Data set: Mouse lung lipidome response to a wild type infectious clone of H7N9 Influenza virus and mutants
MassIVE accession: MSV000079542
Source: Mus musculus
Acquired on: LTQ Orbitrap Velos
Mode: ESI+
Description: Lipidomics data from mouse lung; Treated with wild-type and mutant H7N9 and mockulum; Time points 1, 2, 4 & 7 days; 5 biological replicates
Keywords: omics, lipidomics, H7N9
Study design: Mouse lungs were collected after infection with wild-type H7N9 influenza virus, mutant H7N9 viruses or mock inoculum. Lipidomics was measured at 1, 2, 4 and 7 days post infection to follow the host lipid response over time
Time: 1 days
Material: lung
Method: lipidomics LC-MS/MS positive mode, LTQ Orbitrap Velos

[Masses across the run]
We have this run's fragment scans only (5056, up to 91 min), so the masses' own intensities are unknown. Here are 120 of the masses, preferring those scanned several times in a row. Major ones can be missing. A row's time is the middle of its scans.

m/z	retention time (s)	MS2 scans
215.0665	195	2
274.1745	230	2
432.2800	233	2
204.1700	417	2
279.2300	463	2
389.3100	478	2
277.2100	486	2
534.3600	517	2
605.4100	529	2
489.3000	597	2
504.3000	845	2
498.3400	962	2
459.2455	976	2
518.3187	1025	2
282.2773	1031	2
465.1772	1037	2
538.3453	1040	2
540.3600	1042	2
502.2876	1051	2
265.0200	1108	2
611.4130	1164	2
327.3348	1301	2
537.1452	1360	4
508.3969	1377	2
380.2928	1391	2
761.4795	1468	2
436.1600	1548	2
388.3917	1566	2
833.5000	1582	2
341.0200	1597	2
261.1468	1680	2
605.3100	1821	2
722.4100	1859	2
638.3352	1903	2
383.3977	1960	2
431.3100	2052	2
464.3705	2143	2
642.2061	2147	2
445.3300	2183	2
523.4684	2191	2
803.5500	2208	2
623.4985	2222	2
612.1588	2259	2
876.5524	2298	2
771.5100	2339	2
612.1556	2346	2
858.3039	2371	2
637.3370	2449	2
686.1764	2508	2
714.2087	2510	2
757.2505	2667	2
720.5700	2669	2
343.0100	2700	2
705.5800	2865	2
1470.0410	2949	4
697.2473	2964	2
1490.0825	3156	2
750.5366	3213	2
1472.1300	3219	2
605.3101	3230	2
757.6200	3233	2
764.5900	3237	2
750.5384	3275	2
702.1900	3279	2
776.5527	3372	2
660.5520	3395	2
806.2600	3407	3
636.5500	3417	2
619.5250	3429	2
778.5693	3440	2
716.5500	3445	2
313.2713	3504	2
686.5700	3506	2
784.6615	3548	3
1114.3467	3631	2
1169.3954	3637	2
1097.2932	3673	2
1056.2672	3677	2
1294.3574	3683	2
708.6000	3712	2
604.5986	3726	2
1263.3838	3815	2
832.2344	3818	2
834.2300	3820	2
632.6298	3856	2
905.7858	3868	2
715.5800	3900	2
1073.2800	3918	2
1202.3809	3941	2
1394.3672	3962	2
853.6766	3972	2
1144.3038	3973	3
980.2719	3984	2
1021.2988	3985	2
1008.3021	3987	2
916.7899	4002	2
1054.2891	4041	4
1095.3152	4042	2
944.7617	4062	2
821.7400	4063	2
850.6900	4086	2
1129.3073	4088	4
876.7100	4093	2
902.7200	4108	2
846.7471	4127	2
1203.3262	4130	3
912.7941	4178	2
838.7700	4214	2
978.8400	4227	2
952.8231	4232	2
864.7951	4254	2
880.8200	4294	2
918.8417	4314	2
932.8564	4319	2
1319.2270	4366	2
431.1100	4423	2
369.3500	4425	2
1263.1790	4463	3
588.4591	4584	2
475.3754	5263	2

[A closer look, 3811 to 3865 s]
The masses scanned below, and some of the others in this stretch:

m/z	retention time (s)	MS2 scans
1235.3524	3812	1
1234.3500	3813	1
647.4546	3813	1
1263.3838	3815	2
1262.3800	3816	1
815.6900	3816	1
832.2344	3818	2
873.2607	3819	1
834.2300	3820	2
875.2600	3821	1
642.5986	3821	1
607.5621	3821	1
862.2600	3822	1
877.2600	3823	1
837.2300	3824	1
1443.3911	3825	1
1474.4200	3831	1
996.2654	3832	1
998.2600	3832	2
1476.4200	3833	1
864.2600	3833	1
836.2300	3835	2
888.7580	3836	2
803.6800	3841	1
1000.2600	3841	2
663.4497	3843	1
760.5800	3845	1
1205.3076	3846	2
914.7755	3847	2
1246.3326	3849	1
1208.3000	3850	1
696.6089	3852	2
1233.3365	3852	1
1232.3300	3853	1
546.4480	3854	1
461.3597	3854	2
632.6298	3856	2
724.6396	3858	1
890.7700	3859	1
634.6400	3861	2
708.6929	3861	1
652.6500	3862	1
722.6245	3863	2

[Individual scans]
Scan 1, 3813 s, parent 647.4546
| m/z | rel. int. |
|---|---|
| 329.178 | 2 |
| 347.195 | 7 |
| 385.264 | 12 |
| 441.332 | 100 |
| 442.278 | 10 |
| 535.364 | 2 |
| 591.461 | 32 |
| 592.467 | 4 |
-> Ion formula C42H64O3P+; adduct and structure open. This scan alone may not settle the call.

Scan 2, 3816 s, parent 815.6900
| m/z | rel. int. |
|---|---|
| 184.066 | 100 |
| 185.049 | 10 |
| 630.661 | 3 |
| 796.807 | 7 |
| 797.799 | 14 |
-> Ion formula probably C47H96N2O6P+. This scan alone may not settle the call.

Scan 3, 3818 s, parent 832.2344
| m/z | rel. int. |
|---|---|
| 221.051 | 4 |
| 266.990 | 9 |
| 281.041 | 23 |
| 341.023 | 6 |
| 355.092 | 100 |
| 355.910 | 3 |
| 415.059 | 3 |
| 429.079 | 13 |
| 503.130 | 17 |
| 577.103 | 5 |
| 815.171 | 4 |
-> Reads as siloxane background ion. This scan alone may not settle the call. (p = 0.93)

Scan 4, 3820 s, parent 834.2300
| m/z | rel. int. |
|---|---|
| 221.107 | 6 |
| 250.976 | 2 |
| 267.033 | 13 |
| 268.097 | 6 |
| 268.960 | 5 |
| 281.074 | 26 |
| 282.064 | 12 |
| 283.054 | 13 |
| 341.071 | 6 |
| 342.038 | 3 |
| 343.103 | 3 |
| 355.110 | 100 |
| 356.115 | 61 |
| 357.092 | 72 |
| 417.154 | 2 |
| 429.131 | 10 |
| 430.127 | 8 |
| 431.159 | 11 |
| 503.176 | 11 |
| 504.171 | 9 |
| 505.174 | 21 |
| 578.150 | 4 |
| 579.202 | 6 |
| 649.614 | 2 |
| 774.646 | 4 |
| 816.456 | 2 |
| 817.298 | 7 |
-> Reads as siloxane background ion. This scan alone may not settle the call. (p = 0.93)

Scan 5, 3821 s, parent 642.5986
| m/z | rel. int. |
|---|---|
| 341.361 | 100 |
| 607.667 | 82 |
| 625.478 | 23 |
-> Ion formula probably C39H80NO5+. Much of the strong signal is not assigned to this ion.

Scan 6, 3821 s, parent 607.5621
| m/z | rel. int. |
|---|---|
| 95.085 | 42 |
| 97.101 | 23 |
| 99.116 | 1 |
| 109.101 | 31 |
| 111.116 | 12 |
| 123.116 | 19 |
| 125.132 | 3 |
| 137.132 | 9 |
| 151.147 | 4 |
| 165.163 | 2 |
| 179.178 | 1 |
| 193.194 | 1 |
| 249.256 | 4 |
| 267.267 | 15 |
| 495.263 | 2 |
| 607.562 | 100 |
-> Ion formula C39H75O4+; adduct and structure open. (p = 1.00). Likely class: Glycerolipids.
Peak assignments:
95.085: C7H11+
97.101: C7H13+
109.101: C8H13+
111.116: C8H15+
123.116: C9H15+
125.132: C9H17+
137.132: C10H17+
151.147: C11H19+
165.163: C12H21+
249.256: C18H33+
267.267: C18H35O+
607.562: C39H75O4+ precursor

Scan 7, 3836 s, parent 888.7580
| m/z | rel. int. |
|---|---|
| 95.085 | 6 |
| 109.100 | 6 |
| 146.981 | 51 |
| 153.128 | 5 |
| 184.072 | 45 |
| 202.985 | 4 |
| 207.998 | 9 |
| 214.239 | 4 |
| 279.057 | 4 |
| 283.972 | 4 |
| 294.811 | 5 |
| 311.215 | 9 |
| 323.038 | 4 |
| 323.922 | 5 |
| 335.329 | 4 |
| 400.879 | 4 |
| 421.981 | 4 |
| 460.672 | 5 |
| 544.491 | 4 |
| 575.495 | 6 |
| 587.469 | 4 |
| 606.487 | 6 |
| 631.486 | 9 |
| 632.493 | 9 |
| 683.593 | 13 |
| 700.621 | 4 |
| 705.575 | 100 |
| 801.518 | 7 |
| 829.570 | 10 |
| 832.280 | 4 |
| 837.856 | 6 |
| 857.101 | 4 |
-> Fragments with one fitting formula: 109.100 C8H13+, 95.085 C7H11+. No confident formula. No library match.

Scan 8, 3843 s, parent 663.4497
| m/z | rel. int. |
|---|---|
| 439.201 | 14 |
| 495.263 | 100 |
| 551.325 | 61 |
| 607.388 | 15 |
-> [M+H]+ of C42H63O4P, probably Tris(2,4-di-tert-butylphenyl)phosphate, CC(C)(C)c1ccc(OP(=O)(Oc2ccc(C(C)(C)C)cc2C(C)(C)C)Oc2ccc(C(C)(C)C)cc2C(C)(C)C)c(C(C)(C)C)c1. (p = 0.80). Likely class: Organic phosphoric acids and derivatives.
Peak assignments:
439.201: C26H32O4P+
495.263: C30H40O4P+
551.325: C34H48O4P+
607.388: C38H56O4P+
Ranked candidates for C42H63O4P [M+H]+:
Tris(2,4-di-tert-butylphenyl)phosphate, CC(C)(C)c1ccc(OP(=O)(Oc2ccc(C(C)(C)C)cc2C(C)(C)C)Oc2ccc(C(C)(C)C)cc2C(C)(C)C)c(C(C)(C)C)c1: 0.80
tris(3,5-ditert-butylphenyl) phosphate, CC(C)(C)c1cc(OP(=O)(Oc2cc(C(C)(C)C)cc(C(C)(C)C)c2)Oc2cc(C(C)(C)C)cc(C(C)(C)C)c2)cc(C(C)(C)C)c1: 0.04
other: 0.16

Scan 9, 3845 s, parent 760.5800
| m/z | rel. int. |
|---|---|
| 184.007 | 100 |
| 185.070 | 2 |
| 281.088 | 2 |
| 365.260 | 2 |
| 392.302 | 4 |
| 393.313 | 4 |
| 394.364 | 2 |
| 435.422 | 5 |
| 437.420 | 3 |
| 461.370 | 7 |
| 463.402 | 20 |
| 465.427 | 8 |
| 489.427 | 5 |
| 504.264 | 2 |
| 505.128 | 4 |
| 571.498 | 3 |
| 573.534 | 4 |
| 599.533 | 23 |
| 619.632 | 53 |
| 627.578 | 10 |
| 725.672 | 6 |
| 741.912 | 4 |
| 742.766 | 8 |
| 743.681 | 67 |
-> Ion formula C42H83NO8P+; adduct and structure open.

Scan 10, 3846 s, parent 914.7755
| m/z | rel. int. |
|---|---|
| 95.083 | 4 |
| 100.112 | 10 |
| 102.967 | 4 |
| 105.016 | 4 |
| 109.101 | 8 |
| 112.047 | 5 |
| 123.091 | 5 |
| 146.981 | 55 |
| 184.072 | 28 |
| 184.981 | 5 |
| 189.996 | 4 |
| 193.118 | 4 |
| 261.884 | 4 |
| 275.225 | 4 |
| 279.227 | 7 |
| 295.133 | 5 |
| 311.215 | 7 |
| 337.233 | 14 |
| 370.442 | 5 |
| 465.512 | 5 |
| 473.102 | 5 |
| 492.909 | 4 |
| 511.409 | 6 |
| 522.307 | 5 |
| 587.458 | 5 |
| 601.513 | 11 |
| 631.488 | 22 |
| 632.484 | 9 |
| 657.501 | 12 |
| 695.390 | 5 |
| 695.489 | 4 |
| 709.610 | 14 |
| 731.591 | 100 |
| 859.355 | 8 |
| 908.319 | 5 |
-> Fragments with one fitting formula: 123.091 C7H11N2+, 109.101 C8H13+, 100.112 C6H14N+. No confident formula. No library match.

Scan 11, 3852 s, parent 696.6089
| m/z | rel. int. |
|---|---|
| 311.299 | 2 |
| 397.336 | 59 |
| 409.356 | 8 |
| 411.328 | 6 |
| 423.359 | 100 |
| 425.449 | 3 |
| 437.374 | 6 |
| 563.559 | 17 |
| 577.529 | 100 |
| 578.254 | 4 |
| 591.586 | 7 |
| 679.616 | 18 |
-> Ion formula C42H82NO6+; adduct and structure open. This scan alone may not settle the call.

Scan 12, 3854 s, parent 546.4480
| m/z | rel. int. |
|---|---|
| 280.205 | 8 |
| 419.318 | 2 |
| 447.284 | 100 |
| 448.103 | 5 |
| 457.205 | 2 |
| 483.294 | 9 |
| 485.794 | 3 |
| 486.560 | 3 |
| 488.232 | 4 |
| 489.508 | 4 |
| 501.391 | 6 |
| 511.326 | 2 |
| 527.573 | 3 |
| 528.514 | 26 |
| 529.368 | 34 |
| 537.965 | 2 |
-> Ion formula probably C34H60NO4+. This scan alone may not settle the call. Much of the strong signal is not assigned to this ion.

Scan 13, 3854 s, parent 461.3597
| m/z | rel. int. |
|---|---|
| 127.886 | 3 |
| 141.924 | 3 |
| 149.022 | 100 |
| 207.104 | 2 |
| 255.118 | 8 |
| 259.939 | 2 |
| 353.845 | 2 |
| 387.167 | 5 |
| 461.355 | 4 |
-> C29H49O4+; most likely C29H48O4 as [M+H]+. No structure assigned. (p = 0.91).
Peak assignments:
149.022: C8H5O3+
461.355: C29H49O4+ precursor
Ranked candidates for C29H48O4 [M+H]+:
1-O-decyl 2-O-undecyl benzene-1,2-dicarboxylate, CCCCCCCCCCCOC(=O)c1ccccc1C(=O)OCCCCCCCCCC: 0.16
2-henicosoxycarbonylbenzoic acid, CCCCCCCCCCCCCCCCCCCCCOC(=O)c1ccccc1C(=O)O: 0.10
2-O-heptan-2-yl 1-O-tetradecyl benzene-1,2-dicarboxylate, CCCCCCCCCCCCCCOC(=O)c1ccccc1C(=O)OC(C)CCCCC: 0.03
other: 0.71

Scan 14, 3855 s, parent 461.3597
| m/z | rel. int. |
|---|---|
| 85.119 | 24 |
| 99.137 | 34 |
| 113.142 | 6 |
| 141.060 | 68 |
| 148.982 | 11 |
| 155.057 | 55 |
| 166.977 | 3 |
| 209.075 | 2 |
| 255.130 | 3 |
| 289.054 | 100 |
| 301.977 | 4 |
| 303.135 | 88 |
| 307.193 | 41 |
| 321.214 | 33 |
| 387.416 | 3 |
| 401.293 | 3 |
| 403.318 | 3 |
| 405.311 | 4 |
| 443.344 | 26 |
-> Ion formula C29H49O4+; adduct and structure open. This scan alone may not settle the call. Much of the strong signal is not assigned to this ion.

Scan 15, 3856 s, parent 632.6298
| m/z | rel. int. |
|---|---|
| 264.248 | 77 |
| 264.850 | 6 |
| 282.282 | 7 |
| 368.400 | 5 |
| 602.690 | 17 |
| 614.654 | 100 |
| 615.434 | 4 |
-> Ion formula C42H82NO2+; adduct and structure open. This scan alone may not settle the call. Much of the strong signal is not assigned to this ion.

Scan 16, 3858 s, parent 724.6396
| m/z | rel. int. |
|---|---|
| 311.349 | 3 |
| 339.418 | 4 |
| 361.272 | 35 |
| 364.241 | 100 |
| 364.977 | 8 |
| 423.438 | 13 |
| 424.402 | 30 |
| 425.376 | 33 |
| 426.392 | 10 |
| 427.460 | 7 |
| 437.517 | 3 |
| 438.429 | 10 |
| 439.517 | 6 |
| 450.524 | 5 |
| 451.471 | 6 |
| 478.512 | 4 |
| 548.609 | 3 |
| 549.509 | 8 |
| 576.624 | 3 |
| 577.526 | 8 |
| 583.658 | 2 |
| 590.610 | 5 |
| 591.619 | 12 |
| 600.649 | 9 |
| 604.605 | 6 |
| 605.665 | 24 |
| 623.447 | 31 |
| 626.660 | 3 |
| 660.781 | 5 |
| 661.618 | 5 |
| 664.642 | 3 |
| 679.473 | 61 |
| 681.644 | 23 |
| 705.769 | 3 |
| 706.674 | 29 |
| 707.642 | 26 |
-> Ion formula probably C44H86NO6+. This scan alone may not settle the call.

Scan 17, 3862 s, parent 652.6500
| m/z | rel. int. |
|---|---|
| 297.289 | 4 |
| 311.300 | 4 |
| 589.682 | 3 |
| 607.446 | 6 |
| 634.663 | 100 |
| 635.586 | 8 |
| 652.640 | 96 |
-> Reads as inorganic or metal-containing ion. (p = 0.65)

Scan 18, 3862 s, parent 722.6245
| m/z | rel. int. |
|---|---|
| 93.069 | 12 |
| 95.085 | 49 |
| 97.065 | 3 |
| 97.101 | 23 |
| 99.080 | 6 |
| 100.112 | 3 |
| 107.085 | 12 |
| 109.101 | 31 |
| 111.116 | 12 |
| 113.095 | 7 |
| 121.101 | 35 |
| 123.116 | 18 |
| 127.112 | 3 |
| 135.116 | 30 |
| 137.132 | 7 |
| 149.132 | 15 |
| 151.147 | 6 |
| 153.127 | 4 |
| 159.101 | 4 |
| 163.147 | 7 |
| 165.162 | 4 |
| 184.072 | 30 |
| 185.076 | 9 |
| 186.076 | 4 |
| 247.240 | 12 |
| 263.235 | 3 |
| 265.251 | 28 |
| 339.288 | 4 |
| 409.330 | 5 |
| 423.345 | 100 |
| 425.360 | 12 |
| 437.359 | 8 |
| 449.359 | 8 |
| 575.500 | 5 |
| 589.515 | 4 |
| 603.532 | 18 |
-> Tentative formulas, best first: C44H84NO6+ 0.89. Top candidate: [M+NH4]+ of C44H80O6. Under C44H84NO6+: fragment formulas: 603.532 C39H71O4+, 589.515 C38H69O4+, 575.500 C37H67O4+, 449.359 C28H49O4+, 437.359 C27H49O4+, 425.360 C26H49O4+, 423.345 C26H47O4+, 409.330 C25H45O4+, 265.251 C18H33O+, 247.240 C18H31+, 163.147 C12H19+, 153.127 C10H17O+, 151.147 C11H19+, 149.132 C11H17+, 137.132 C10H17+, 135.116 C10H15+, 123.116 C9H15+, 121.101 C9H13+, 113.095 C7H13O+, 111.116 C8H15+, 109.101 C8H13+, 107.085 C8H11+, 99.080 C6H11O+, 97.101 C7H13+, 95.085 C7H11+, 93.069 C7H9+. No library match. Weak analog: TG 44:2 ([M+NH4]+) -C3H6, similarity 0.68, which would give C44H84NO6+.

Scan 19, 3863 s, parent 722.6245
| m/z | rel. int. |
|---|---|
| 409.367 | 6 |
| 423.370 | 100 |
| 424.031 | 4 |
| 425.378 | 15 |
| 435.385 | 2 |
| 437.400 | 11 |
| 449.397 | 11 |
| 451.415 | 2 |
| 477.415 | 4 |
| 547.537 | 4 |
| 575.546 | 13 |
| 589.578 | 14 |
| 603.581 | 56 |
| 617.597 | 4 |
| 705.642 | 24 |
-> Ion formula C44H84NO6+; adduct and structure open. (p = 0.96). Likely class: Glycerolipids. This scan alone may not settle the call.
Peak assignments:
409.367: C26H49O3+
449.397: C29H53O3+

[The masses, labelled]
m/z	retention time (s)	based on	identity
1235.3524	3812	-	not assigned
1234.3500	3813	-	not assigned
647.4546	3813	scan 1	probably C42H64O3P+
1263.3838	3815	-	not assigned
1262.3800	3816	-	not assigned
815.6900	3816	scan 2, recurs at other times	tentatively C47H96N2O6P+ (perhaps background, or a peak's tail)
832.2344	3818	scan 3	probably a siloxane background ion
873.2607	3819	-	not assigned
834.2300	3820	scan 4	probably a siloxane background ion
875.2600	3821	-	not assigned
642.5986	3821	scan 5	tentatively C39H80NO5+ (the spectrum may be mixed)
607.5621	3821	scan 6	C39H75O4+
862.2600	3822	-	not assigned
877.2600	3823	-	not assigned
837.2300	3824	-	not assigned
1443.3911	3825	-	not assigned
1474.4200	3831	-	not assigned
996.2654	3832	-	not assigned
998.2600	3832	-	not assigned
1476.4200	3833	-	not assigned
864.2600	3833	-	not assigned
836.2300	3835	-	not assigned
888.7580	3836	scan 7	not assigned
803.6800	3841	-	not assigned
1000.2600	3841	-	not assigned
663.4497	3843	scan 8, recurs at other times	likely Tris(2,4-di-tert-butylphenyl)phosphate, C42H63O4P [M+H]+, usually a lab contaminant (perhaps background, or a peak's tail)
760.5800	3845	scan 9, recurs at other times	probably C42H83NO8P+ (perhaps background, or a peak's tail)
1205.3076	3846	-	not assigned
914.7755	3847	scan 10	not assigned
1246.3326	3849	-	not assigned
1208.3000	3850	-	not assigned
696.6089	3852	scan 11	probably C42H82NO6+
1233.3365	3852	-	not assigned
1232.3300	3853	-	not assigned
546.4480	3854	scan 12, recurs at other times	tentatively C34H60NO4+ (the spectrum may be mixed) (perhaps background, or a peak's tail)
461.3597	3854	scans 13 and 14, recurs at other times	probably C29H48O4 [M+H]+ (perhaps background, or a peak's tail)
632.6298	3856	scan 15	probably C42H82NO2+ (the spectrum may be mixed)
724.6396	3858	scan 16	tentatively C44H86NO6+
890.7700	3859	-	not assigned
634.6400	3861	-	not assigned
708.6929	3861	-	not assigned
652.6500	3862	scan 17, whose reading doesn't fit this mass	not assigned
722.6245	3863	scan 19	probably C44H84NO6+